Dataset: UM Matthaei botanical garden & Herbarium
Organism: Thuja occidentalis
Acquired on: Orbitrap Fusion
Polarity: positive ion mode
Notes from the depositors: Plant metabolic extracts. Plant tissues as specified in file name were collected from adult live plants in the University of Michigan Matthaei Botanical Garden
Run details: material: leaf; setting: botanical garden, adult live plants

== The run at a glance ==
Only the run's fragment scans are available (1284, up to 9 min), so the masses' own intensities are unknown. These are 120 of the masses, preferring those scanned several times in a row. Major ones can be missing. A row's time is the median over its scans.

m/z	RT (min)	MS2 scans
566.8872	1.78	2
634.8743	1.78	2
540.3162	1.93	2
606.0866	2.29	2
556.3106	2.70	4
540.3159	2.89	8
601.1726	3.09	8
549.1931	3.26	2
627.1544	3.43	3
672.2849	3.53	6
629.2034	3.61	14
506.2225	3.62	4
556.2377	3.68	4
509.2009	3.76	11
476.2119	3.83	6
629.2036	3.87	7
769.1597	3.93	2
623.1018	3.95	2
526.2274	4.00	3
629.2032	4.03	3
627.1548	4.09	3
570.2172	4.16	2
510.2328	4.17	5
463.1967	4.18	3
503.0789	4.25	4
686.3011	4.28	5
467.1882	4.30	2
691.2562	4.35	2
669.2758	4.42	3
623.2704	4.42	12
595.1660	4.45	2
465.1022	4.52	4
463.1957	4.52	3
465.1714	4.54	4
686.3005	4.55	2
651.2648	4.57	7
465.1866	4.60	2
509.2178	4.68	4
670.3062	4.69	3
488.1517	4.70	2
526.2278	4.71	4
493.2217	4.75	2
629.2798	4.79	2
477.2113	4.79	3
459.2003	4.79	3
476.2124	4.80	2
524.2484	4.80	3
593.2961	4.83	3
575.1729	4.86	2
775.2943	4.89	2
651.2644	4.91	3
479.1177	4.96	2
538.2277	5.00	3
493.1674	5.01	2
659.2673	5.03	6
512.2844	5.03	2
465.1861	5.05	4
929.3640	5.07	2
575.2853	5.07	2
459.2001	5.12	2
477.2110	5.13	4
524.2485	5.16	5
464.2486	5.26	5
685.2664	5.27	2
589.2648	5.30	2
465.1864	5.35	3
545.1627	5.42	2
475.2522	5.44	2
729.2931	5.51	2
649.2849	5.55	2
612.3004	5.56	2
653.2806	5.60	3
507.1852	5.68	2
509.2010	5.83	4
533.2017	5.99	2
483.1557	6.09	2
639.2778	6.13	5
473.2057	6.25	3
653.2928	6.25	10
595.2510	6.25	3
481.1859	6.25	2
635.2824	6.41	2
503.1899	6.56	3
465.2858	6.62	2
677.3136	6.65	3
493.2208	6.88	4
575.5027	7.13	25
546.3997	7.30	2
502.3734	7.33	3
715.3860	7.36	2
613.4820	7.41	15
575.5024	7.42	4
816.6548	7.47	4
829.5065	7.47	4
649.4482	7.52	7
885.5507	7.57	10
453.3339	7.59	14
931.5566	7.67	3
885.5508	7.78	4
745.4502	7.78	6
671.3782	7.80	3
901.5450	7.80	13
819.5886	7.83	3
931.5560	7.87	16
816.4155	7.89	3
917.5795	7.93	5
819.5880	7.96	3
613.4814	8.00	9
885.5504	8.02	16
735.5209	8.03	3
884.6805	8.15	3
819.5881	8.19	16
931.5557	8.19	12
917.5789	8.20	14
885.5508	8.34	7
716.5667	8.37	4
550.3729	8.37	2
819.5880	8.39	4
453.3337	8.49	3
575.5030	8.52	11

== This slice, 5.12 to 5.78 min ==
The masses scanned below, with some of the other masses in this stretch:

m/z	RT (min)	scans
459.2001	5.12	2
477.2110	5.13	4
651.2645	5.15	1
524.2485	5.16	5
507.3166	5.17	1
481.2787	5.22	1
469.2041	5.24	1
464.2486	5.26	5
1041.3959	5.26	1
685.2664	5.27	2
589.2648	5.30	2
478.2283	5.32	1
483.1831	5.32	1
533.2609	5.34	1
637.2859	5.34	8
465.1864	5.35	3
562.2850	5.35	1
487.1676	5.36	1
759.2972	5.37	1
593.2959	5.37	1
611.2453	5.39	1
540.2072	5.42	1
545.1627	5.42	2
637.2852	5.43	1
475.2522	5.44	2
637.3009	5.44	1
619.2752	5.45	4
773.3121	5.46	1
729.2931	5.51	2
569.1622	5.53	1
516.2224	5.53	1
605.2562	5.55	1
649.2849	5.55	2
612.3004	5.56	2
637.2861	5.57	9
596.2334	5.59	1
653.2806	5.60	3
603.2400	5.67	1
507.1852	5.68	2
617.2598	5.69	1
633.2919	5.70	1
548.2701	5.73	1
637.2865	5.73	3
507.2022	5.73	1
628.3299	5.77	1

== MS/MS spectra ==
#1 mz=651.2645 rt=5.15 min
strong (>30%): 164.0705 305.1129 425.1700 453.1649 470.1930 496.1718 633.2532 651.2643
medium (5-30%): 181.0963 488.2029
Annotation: Likely formula C33H38N4O10 ([M+H]+, ion C33H39N4O10+). Confidence 0.91.
Peaks:
  651.2643 = C33H39N4O10+ (precursor)
  633.2532 = C33H37N4O9+ loss of H2O
  496.1718 = C25H26N3O8+
  488.2029 = C24H30N3O8+
  470.1930 = C24H28N3O7+
  453.1649 = C24H25N2O7+
  425.1700 = C23H25N2O6+
  305.1129 = C15H17N2O5+
  164.0705 = C9H10NO2+

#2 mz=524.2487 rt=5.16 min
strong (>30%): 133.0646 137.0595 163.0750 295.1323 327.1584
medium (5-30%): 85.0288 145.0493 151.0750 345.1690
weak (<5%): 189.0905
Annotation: Likely formula C26H34O10 ([M+NH4]+, ion C26H38NO10+). Confidence 0.97.
Peaks:
  345.1690 = C20H25O5+
  327.1584 = C20H23O4+
  189.0905 = C12H13O2+
  163.0750 = C10H11O2+
  151.0750 = C9H11O2+
  145.0493 = C6H9O4+
  137.0595 = C8H9O2+
  133.0646 = C9H9O+
  85.0288 = C4H5O2+

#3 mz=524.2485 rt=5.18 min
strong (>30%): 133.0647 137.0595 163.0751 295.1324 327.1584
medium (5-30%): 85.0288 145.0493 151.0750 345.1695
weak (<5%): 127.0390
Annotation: Likely formula C26H34O10 ([M+NH4]+, ion C26H38NO10+). Confidence 0.97.
Peaks:
  345.1695 = C20H25O5+
  327.1584 = C20H23O4+
  163.0751 = C10H11O2+
  151.0750 = C9H11O2+
  145.0493 = C6H9O4+
  137.0595 = C8H9O2+
  133.0647 = C9H9O+
  127.0390 = C6H7O3+
  85.0288 = C4H5O2+

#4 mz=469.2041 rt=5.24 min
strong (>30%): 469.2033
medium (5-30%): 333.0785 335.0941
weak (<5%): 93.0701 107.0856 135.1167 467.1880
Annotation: Likely formula C21H34O10 ([M+Na]+, ion C21H34NaO10+). Confidence 0.98.
Peaks:
  469.2033 = C21H34NaO10+ (precursor)
  335.0941 = C11H20NaO10+
  333.0785 = C11H18NaO10+
  135.1167 = C10H15+
  93.0701 = C7H9+
Candidates for C21H34O10 [M+Na]+, with the chance of each:
  CC1(C)C2CC=C(COC3OC(COC4OC(CO)C(O)C4O)C(O)C(O)C3O)C1C2 (0.10)
  CC1(C)C2CC=C(COC3OC(COC4OCC(O)C(O)C4O)C(O)C(O)C3O)C1C2 (0.07)
  not listed (0.83)

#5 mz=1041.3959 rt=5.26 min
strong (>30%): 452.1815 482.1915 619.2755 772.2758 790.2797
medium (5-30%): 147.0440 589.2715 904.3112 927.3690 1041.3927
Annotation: Likely formula C26H32O11 ([2M+H]+, ion C52H65O22+). This ion alone may not settle the call. Confidence 0.70.
Peaks:
  1041.3927 = C52H65O22+ (precursor)
  927.3690 = C47H59O19+
  904.3112 = C47H52O18+•
  790.2797 = C42H46O15+•
  619.2755 = C32H43O12+
  589.2715 = C24H45O16+
  482.1915 = C27H30O8+•
  452.1815 = C26H28O7+•
  147.0440 = C9H7O2+

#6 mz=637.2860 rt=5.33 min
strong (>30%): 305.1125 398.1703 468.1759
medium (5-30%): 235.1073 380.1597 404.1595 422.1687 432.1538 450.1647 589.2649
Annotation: Likely formula C33H40N4O9 ([M+H]+, ion C33H41N4O9+). This scan alone may not settle the call. Confidence 0.73.
Peaks:
  589.2649 = C32H37N4O7+ loss of CH4O2
  468.1759 = C24H26N3O7+
  450.1647 = C24H24N3O6+
  404.1595 = C23H22N3O4+
  398.1703 = C21H24N3O5+
  380.1597 = C21H22N3O4+
  305.1125 = C15H17N2O5+
  235.1073 = C12H15N2O3+

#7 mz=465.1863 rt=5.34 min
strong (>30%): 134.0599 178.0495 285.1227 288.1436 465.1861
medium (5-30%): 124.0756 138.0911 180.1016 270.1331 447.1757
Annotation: Likely formula C22H28N2O9 ([M+H]+, ion C22H29N2O9+). This scan alone may not settle the call. Confidence 0.79.
Peaks:
  465.1861 = C22H29N2O9+ (precursor)
  447.1757 = C22H27N2O8+ loss of H2O
  288.1436 = C13H22NO6+
  285.1227 = C16H17N2O3+
  270.1331 = C13H20NO5+
  180.1016 = C10H14NO2+
  178.0495 = C9H8NO3+
  138.0911 = C8H12NO+
  134.0599 = C8H8NO+
  124.0756 = C7H10NO+

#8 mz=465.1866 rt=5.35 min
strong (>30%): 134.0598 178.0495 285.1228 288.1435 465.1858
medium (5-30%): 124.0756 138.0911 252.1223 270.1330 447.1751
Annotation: Likely formula C22H28N2O9 ([M+H]+, ion C22H29N2O9+). This scan alone may not settle the call. Confidence 0.88.
Peaks:
  465.1858 = C22H29N2O9+ (precursor)
  447.1751 = C22H27N2O8+ loss of H2O
  288.1435 = C13H22NO6+
  285.1228 = C16H17N2O3+
  270.1330 = C13H20NO5+
  252.1223 = C13H18NO4+
  178.0495 = C9H8NO3+
  138.0911 = C8H12NO+
  134.0598 = C8H8NO+
  124.0756 = C7H10NO+

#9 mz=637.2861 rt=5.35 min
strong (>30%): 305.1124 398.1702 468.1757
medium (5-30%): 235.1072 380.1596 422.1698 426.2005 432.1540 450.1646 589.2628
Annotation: Best ion formula, uncertain: C33H41N4O9+. This scan alone may not settle the call. Confidence 0.63.
Peaks:
  468.1757 = C24H26N3O7+
  450.1646 = C24H24N3O6+
  432.1540 = C24H22N3O5+
  422.1698 = C23H24N3O5+
  398.1702 = C21H24N3O5+
  380.1596 = C21H22N3O4+
  305.1124 = C15H17N2O5+
  235.1072 = C12H15N2O3+

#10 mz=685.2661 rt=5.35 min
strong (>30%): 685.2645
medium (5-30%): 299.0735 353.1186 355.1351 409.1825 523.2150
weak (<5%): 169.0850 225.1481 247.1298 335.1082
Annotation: Precursor loses C6H10O5 to 523.2150. Candidate ion formulas, none certain: C30H46NaO16+, score 0.17. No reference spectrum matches.

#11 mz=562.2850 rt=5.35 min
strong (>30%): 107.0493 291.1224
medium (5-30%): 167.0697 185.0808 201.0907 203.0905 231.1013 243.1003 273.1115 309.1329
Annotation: Likely formula C26H40O12 ([M+NH4]+, ion C26H44NO12+). This scan alone may not settle the call. Confidence 0.91.
Peaks:
  309.1329 = C16H21O6+
  291.1224 = C16H19O5+
  273.1115 = C16H17O4+
  231.1013 = C14H15O3+
  201.0907 = C13H13O2+
  185.0808 = C9H13O4+
  167.0697 = C9H11O3+
  107.0493 = C7H7O+

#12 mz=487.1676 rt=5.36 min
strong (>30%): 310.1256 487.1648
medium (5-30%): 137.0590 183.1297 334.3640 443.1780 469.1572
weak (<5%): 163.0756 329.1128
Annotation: Comes out with scan 7, and together they fit one molecule, C22H28N2O9, as [M+H]+ there and [M+Na]+ here. Going by this scan only: Precursor loses H2O to 469.1572, CO2 to 443.1780. Candidate ion formulas, none certain: C19H27N4O11+, score 0.34. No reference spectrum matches.

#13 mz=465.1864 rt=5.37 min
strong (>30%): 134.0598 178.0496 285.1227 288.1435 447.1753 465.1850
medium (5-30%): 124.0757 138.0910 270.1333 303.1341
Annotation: Likely formula C22H28N2O9 ([M+H]+, ion C22H29N2O9+). This scan alone may not settle the call. Confidence 0.89.
Peaks:
  465.1850 = C22H29N2O9+ (precursor)
  447.1753 = C22H27N2O8+ loss of H2O
  303.1341 = C16H19N2O4+
  288.1435 = C13H22NO6+
  285.1227 = C16H17N2O3+
  270.1333 = C13H20NO5+
  178.0496 = C9H8NO3+
  138.0910 = C8H12NO+
  134.0598 = C8H8NO+
  124.0757 = C7H10NO+

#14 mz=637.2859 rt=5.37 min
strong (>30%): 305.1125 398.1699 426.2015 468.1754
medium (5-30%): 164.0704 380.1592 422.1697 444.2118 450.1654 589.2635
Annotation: Best ion formula, uncertain: C33H41N4O9+. This scan alone may not settle the call. Confidence 0.75.
Peaks:
  589.2635 = C32H37N4O7+ loss of CH4O2
  468.1754 = C24H26N3O7+
  450.1654 = C24H24N3O6+
  444.2118 = C23H30N3O6+
  426.2015 = C23H28N3O5+
  422.1697 = C23H24N3O5+
  398.1699 = C21H24N3O5+
  380.1592 = C21H22N3O4+
  305.1125 = C15H17N2O5+
  164.0704 = C9H10NO2+

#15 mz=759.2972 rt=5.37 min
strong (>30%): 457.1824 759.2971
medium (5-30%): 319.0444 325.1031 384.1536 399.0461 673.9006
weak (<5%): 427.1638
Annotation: Best ion formula, uncertain: C35H49O18+. What was isolated is the M+2 isotope of that ion.

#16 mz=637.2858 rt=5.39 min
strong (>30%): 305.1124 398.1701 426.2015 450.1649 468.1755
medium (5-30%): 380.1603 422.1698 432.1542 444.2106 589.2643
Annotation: Likely formula C33H40N4O9 ([M+H]+, ion C33H41N4O9+). This scan alone may not settle the call. Confidence 0.75.
Peaks:
  589.2643 = C32H37N4O7+ loss of CH4O2
  468.1755 = C24H26N3O7+
  450.1649 = C24H24N3O6+
  432.1542 = C24H22N3O5+
  426.2015 = C23H28N3O5+
  422.1698 = C23H24N3O5+
  398.1701 = C21H24N3O5+
  380.1603 = C21H22N3O4+
  305.1124 = C15H17N2O5+

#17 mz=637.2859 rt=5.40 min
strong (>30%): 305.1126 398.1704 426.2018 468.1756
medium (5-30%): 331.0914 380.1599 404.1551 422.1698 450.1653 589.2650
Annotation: Likely formula C33H40N4O9 ([M+H]+, ion C33H41N4O9+). Confidence 0.78. Likely class: Tetrapyrroles and derivatives. This scan alone may not settle the call.
Peaks:
  589.2650 = C32H37N4O7+ loss of CH4O2
  468.1756 = C24H26N3O7+
  450.1653 = C24H24N3O6+
  426.2018 = C23H28N3O5+
  422.1698 = C23H24N3O5+
  398.1704 = C21H24N3O5+
  380.1599 = C21H22N3O4+
  331.0914 = C16H15N2O6+
  305.1126 = C15H17N2O5+

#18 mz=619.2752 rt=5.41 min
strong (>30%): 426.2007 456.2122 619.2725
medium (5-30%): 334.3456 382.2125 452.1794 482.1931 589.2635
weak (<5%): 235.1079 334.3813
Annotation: Best ion formula, uncertain: C33H39N4O8+. This scan alone may not settle the call. Confidence 0.74.
Peaks:
  619.2725 = C33H39N4O8+ (precursor)
  589.2635 = C32H37N4O7+ loss of CH2O
  482.1931 = C25H28N3O7+
  456.2122 = C24H30N3O6+
  382.2125 = C22H28N3O3+

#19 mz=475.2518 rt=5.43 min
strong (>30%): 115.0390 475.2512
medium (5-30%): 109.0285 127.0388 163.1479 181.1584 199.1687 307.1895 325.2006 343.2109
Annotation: Precursor loses C5H8O4 to 343.2109. Low-mass fragments fit 163.1479 C12H19+, 115.0390 C5H7O3+, 109.0285 C6H5O2+. Candidate ion formulas, none certain: C23H39O10+, score 0.28; C27H39O5S+, score 0.15. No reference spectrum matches.

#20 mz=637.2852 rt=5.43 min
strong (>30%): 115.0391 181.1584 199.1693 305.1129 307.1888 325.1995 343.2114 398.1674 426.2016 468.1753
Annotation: Likely formula C33H40N4O9 ([M+H]+, ion C33H41N4O9+). This scan alone may not settle the call. Confidence 0.74.
Peaks:
  468.1753 = C24H26N3O7+
  426.2016 = C23H28N3O5+
  325.1995 = C16H27N3O4+•
  307.1888 = C16H25N3O3+•
  305.1129 = C15H17N2O5+
  199.1693 = C12H23O2+
  181.1584 = C12H21O+
  115.0391 = C5H7O3+

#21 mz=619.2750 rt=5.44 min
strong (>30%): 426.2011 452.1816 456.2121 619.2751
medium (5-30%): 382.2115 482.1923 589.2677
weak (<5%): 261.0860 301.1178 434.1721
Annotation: Best ion formula, uncertain: C33H39N4O8+. This scan alone may not settle the call. Confidence 0.72.
Peaks:
  619.2751 = C33H39N4O8+ (precursor)
  589.2677 = C32H37N4O7+ loss of CH2O
  482.1923 = C25H28N3O7+
  456.2121 = C24H30N3O6+
  452.1816 = C24H26N3O6+
  434.1721 = C24H24N3O5+
  426.2011 = C23H28N3O5+
  382.2115 = C22H28N3O3+
  301.1178 = C16H17N2O4+
  261.0860 = C13H13N2O4+

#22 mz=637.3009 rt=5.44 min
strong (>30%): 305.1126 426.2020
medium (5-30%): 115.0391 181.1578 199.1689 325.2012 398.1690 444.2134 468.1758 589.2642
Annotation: Low-mass fragments fit 115.0391 C5H7O3+. Formula: undetermined. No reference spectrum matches.

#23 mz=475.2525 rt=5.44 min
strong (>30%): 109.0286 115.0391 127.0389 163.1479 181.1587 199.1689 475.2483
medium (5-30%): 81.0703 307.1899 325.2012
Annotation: Low-mass fragments fit 163.1479 C12H19+, 115.0391 C5H7O3+, 109.0286 C6H5O2+, 81.0703 C6H9+. Candidate ion formulas, none certain: C23H39O10+, score 0.50. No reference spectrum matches.

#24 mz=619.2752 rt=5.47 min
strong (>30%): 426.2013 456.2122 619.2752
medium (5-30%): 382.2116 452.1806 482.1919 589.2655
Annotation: Best ion formula, uncertain: C33H39N4O8+. This scan alone may not settle the call. Confidence 0.72.
Peaks:
  619.2752 = C33H39N4O8+ (precursor)
  589.2655 = C32H37N4O7+ loss of CH2O
  482.1919 = C25H28N3O7+
  456.2122 = C24H30N3O6+
  452.1806 = C24H26N3O6+
  426.2013 = C23H28N3O5+
  382.2116 = C22H28N3O3+

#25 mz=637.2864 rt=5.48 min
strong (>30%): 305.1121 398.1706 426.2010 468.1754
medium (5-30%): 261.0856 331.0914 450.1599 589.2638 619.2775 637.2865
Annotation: Likely formula C33H40N4O9 ([M+H]+, ion C33H41N4O9+). Confidence 0.78. Likely class: Tetrapyrroles and derivatives. This scan alone may not settle the call.
Peaks:
  637.2865 = C33H41N4O9+ (precursor)
  619.2775 = C33H39N4O8+ loss of H2O
  589.2638 = C32H37N4O7+ loss of CH4O2
  468.1754 = C24H26N3O7+
  426.2010 = C23H28N3O5+
  398.1706 = C21H24N3O5+
  331.0914 = C16H15N2O6+
  305.1121 = C15H17N2O5+
  261.0856 = C10H15NO7+•

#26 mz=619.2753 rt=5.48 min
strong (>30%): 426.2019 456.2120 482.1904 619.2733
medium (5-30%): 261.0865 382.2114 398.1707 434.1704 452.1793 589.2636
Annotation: Best ion formula, uncertain: C33H39N4O8+. This scan alone may not settle the call. Confidence 0.71.
Peaks:
  619.2733 = C33H39N4O8+ (precursor)
  589.2636 = C32H37N4O7+ loss of CH2O
  482.1904 = C25H28N3O7+
  456.2120 = C24H30N3O6+
  434.1704 = C24H24N3O5+
  426.2019 = C23H28N3O5+
  398.1707 = C21H24N3O5+
  382.2114 = C22H28N3O3+
  261.0865 = C13H13N2O4+

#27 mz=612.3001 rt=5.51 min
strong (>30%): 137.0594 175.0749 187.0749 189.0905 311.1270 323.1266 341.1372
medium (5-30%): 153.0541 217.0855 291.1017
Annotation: Likely formula C30H42O12 ([M+NH4]+, ion C30H46NO12+). Confidence 0.88.
Peaks:
  323.1266 = C20H19O4+
  311.1270 = C19H19O4+
  291.1017 = C19H15O3+
  217.0855 = C13H13O3+
  189.0905 = C12H13O2+
  187.0749 = C12H11O2+
  175.0749 = C11H11O2+
  153.0541 = C8H9O3+
  137.0594 = C8H9O2+
Candidates for C30H42O12 [M+NH4]+, with the chance of each:
  CCCCOC(c1ccc(O)c(OC)c1)C1COC(c2ccc(O)c(OC)c2)C1COC1OC(CO)C(O)C(O)C1O (0.34)
  CCCCOC(c1ccc(O)c(OC)c1)C1COC(c2ccc(OC3OC(CO)C(O)C(O)C3O)c(OC)c2)C1CO (in silico) (0.05)
  not listed (0.61)

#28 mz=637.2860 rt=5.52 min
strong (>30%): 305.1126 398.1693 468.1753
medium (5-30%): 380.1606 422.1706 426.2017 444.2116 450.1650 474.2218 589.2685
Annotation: Best ion formula, uncertain: C30H46NaO13+. This scan alone may not settle the call.

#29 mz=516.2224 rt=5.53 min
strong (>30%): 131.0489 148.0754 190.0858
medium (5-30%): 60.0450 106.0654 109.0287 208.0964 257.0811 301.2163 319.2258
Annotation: Candidate ion formulas, none certain: C27H34NO9+, score 0.74. If C27H34NO9+: assigned product ions: 301.2163 C20H29O2+, 257.0811 C15H13O4+, 208.0964 C11H14NO3+, 190.0858 C11H12NO2+, 131.0489 C9H7O+, 109.0287 C6H5O2+. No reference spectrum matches.

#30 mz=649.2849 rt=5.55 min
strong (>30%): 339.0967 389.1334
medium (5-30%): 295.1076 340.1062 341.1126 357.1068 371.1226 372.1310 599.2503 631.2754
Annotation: Best ion formula, uncertain: C34H41N4O9+. Confidence 0.65.
Peaks:
  631.2754 = C34H39N4O8+ loss of H2O
  599.2503 = C33H35N4O7+
  389.1334 = C19H21N2O7+
  372.1310 = C16H22NO9+
  371.1226 = C19H19N2O6+
  357.1068 = C18H17N2O6+
  341.1126 = C18H17N2O5+
  339.0967 = C18H15N2O5+
  295.1076 = C17H15N2O3+

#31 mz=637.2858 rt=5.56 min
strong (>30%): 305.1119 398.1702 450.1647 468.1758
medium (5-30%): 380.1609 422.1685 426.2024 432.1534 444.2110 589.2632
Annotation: Best ion formula, uncertain: C33H41N4O9+. This ion alone may not settle the call. Confidence 0.50.
Peaks:
  589.2632 = C32H37N4O7+ loss of CH4O2
  468.1758 = C24H26N3O7+
  450.1647 = C24H24N3O6+
  432.1534 = C21H24N2O8+•
  426.2024 = C23H28N3O5+
  422.1685 = C20H26N2O8+•
  398.1702 = C21H24N3O5+
  380.1609 = C21H22N3O4+
  305.1119 = C15H17N2O5+

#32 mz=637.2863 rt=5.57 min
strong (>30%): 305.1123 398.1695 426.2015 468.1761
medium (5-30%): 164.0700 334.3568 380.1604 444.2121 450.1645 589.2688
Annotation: Candidate ion formulas, none certain: C33H41N4O9+, score 0.13. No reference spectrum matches.

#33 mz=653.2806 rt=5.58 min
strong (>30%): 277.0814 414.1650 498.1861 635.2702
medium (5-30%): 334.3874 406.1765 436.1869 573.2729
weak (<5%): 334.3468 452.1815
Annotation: Best ion formula, uncertain: C33H41N4O10+. This ion alone may not settle the call. Confidence 0.58.
Peaks:
  635.2702 = C33H39N4O9+ loss of H2O
  498.1861 = C25H28N3O8+
  436.1869 = C24H26N3O5+
  414.1650 = C21H24N3O6+
  406.1765 = C23H24N3O4+
  277.0814 = C13H13N2O5+

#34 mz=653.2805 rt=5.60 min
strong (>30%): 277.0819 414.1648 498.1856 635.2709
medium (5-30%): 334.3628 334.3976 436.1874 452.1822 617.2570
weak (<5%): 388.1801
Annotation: Formula only (level 4): C33H39F2N6O4P, [M+H]+.
Peaks:
  635.2709 = C33H38F2N6O3P+ loss of H2O

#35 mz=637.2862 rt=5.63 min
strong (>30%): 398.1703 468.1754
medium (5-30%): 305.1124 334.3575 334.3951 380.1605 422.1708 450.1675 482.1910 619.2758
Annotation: Best ion formula, uncertain: C33H41N4O9+. This scan alone may not settle the call. Confidence 0.79.
Peaks:
  619.2758 = C33H39N4O8+ loss of H2O
  482.1910 = C25H28N3O7+
  468.1754 = C24H26N3O7+
  450.1675 = C24H24N3O6+
  422.1708 = C23H24N3O5+
  398.1703 = C21H24N3O5+
  380.1605 = C21H22N3O4+
  305.1124 = C15H17N2O5+

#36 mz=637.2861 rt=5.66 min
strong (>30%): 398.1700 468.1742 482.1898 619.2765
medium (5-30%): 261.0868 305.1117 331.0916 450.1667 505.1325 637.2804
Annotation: Best ion formula, uncertain: C33H41N4O9+. Confidence 0.81. Likely class: Tetrapyrroles and derivatives.
Peaks:
  637.2804 = C33H41N4O9+ (precursor)
  619.2765 = C33H39N4O8+ loss of H2O
  450.1667 = C24H24N3O6+
  398.1700 = C21H24N3O5+
  331.0916 = C16H15N2O6+
  305.1117 = C12H19NO8+•
  261.0868 = C13H13N2O4+

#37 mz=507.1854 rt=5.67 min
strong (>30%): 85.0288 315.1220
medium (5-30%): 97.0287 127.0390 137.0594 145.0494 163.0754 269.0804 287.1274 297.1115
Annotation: Ion formula C25H31O11+; adduct and structure open. Confidence 1.00. Likely class: 2-arylbenzofuran flavonoids.
Peaks:
  315.1220 = C18H19O5+
  297.1115 = C18H17O4+
  287.1274 = C17H19O4+
  269.0804 = C16H13O4+
  163.0754 = C10H11O2+
  145.0494 = C6H9O4+
  137.0594 = C8H9O2+
  127.0390 = C6H7O3+
  97.0287 = C5H5O2+
  85.0288 = C4H5O2+

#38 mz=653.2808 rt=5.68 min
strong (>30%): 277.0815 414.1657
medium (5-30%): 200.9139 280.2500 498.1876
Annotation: Best ion formula, uncertain: C33H41N4O10+. This ion alone may not settle the call. Confidence 0.55.
Peaks:
  498.1876 = C25H28N3O8+
  414.1657 = C21H24N3O6+
  277.0815 = C13H13N2O5+

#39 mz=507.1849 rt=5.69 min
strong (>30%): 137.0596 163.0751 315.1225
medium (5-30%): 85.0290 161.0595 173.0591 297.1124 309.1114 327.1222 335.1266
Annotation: Best ion formula, uncertain: C25H31O11+. Confidence 0.83.
Peaks:
  327.1222 = C19H19O5+
  315.1225 = C18H19O5+
  309.1114 = C19H17O4+
  297.1124 = C18H17O4+
  173.0591 = C11H9O2+
  163.0751 = C10H11O2+
  161.0595 = C10H9O2+
  137.0596 = C8H9O2+
  85.0290 = C4H5O2+

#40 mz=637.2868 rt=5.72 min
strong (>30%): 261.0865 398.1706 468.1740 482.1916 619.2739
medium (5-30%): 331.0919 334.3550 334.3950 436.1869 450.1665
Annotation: Best ion formula, uncertain: C33H41N4O9+. Confidence 0.81. Likely class: Tetrapyrroles and derivatives.
Peaks:
  619.2739 = C33H39N4O8+ loss of H2O
  482.1916 = C25H28N3O7+
  450.1665 = C24H24N3O6+
  436.1869 = C24H26N3O5+
  398.1706 = C21H24N3O5+
  331.0919 = C16H15N2O6+
  261.0865 = C13H13N2O4+

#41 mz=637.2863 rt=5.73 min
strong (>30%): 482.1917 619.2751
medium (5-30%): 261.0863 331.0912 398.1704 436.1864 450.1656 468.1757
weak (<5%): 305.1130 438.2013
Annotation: Best ion formula, uncertain: C33H41N4O9+. Confidence 0.81. Likely class: Tetrapyrroles and derivatives.
Peaks:
  619.2751 = C33H39N4O8+ loss of H2O
  482.1917 = C25H28N3O7+
  468.1757 = C24H26N3O7+
  450.1656 = C24H24N3O6+
  436.1864 = C24H26N3O5+
  398.1704 = C21H24N3O5+
  331.0912 = C16H15N2O6+
  261.0863 = C13H13N2O4+

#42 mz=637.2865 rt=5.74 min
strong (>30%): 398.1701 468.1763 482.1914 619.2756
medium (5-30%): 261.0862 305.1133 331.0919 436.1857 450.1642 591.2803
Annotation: Best ion formula, uncertain: C33H41N4O9+. Confidence 0.81. Likely class: Tetrapyrroles and derivatives.
Peaks:
  619.2756 = C33H39N4O8+ loss of H2O
  591.2803 = C32H39N4O7+ loss of CH2O2
  482.1914 = C25H28N3O7+
  468.1763 = C24H26N3O7+
  436.1857 = C24H26N3O5+
  398.1701 = C21H24N3O5+
  331.0919 = C16H15N2O6+
  305.1133 = C15H17N2O5+
  261.0862 = C13H13N2O4+

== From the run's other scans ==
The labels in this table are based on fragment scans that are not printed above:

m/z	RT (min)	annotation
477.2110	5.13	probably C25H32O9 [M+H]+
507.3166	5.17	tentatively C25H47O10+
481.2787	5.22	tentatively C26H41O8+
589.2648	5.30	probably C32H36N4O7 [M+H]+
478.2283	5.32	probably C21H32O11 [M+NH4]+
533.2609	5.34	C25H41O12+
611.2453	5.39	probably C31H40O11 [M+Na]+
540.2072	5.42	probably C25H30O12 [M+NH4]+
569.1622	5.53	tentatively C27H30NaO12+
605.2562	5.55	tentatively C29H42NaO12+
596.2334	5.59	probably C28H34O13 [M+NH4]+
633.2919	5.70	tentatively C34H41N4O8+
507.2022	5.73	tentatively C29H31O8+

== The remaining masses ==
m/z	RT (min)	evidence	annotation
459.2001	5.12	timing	probably [M+H-H2O]+ of the molecule that gives 477.2110 (C25H32O9)
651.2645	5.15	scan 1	probably C33H38N4O10 [M+H]+
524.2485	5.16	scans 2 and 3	probably C26H34O10 [M+NH4]+
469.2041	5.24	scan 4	probably C21H34O10 [M+Na]+
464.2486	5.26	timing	probably [M+NH4]+ of the molecule that gives 469.2041 (C21H34O10)
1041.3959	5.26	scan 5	probably C26H32O11 [2M+H]+
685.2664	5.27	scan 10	unassigned
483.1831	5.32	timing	probably [M+Na]+ of the molecule that gives 478.2283 (C21H32O11)
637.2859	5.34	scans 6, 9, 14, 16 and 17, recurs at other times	probably C33H40N4O9 [M+H]+ (perhaps background, or a peak's tail)
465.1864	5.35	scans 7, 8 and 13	probably C22H28N2O9 [M+H]+
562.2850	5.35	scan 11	probably C26H40O12 [M+NH4]+
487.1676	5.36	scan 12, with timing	probably [M+Na]+ of the molecule that gives 465.1864 (C22H28N2O9)
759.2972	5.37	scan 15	perhaps an isotope peak of C35H49O18+
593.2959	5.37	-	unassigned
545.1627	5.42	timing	probably [M+Na]+ of the molecule that gives 540.2072 (C25H30O12)
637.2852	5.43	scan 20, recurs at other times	probably C33H40N4O9 [M+H]+ (perhaps background, or a peak's tail)
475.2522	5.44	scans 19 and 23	unassigned
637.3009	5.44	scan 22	unassigned
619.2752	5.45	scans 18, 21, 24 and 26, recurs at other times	tentatively C33H39N4O8+ (perhaps background, or a peak's tail)
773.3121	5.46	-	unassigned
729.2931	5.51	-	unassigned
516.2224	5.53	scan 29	unassigned
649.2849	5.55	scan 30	tentatively C34H41N4O9+
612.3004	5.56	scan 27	probably C30H42O12 [M+NH4]+
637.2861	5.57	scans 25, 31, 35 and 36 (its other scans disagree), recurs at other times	probably C33H40N4O9 [M+H]+ (perhaps background, or a peak's tail)
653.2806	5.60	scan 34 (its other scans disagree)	probably C33H39F2N6O4P [M+H]+
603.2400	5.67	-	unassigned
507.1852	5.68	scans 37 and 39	C25H31O11+
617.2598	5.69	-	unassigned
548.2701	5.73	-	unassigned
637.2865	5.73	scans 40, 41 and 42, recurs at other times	tentatively C33H41N4O9+ (perhaps background, or a peak's tail)
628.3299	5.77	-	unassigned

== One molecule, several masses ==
- At 5.13 min, 2 masses probably come from one molecule, C25H32O9: 477.2110 [M+H]+ and 459.2001 [M+H-H2O]+.
- At 5.24 min, 2 masses probably come from one molecule, C21H34O10: 469.2041 [M+Na]+ and 464.2486 [M+NH4]+.
- At 5.32 min, 2 masses probably come from one molecule, C21H32O11: 478.2283 [M+NH4]+ and 483.1831 [M+Na]+.
- At 5.35 min, 2 masses probably come from one molecule, C22H28N2O9: 465.1864 [M+H]+ and 487.1676 [M+Na]+.
- At 5.42 min, 2 masses probably come from one molecule, C25H30O12: 540.2072 [M+NH4]+ and 545.1627 [M+Na]+.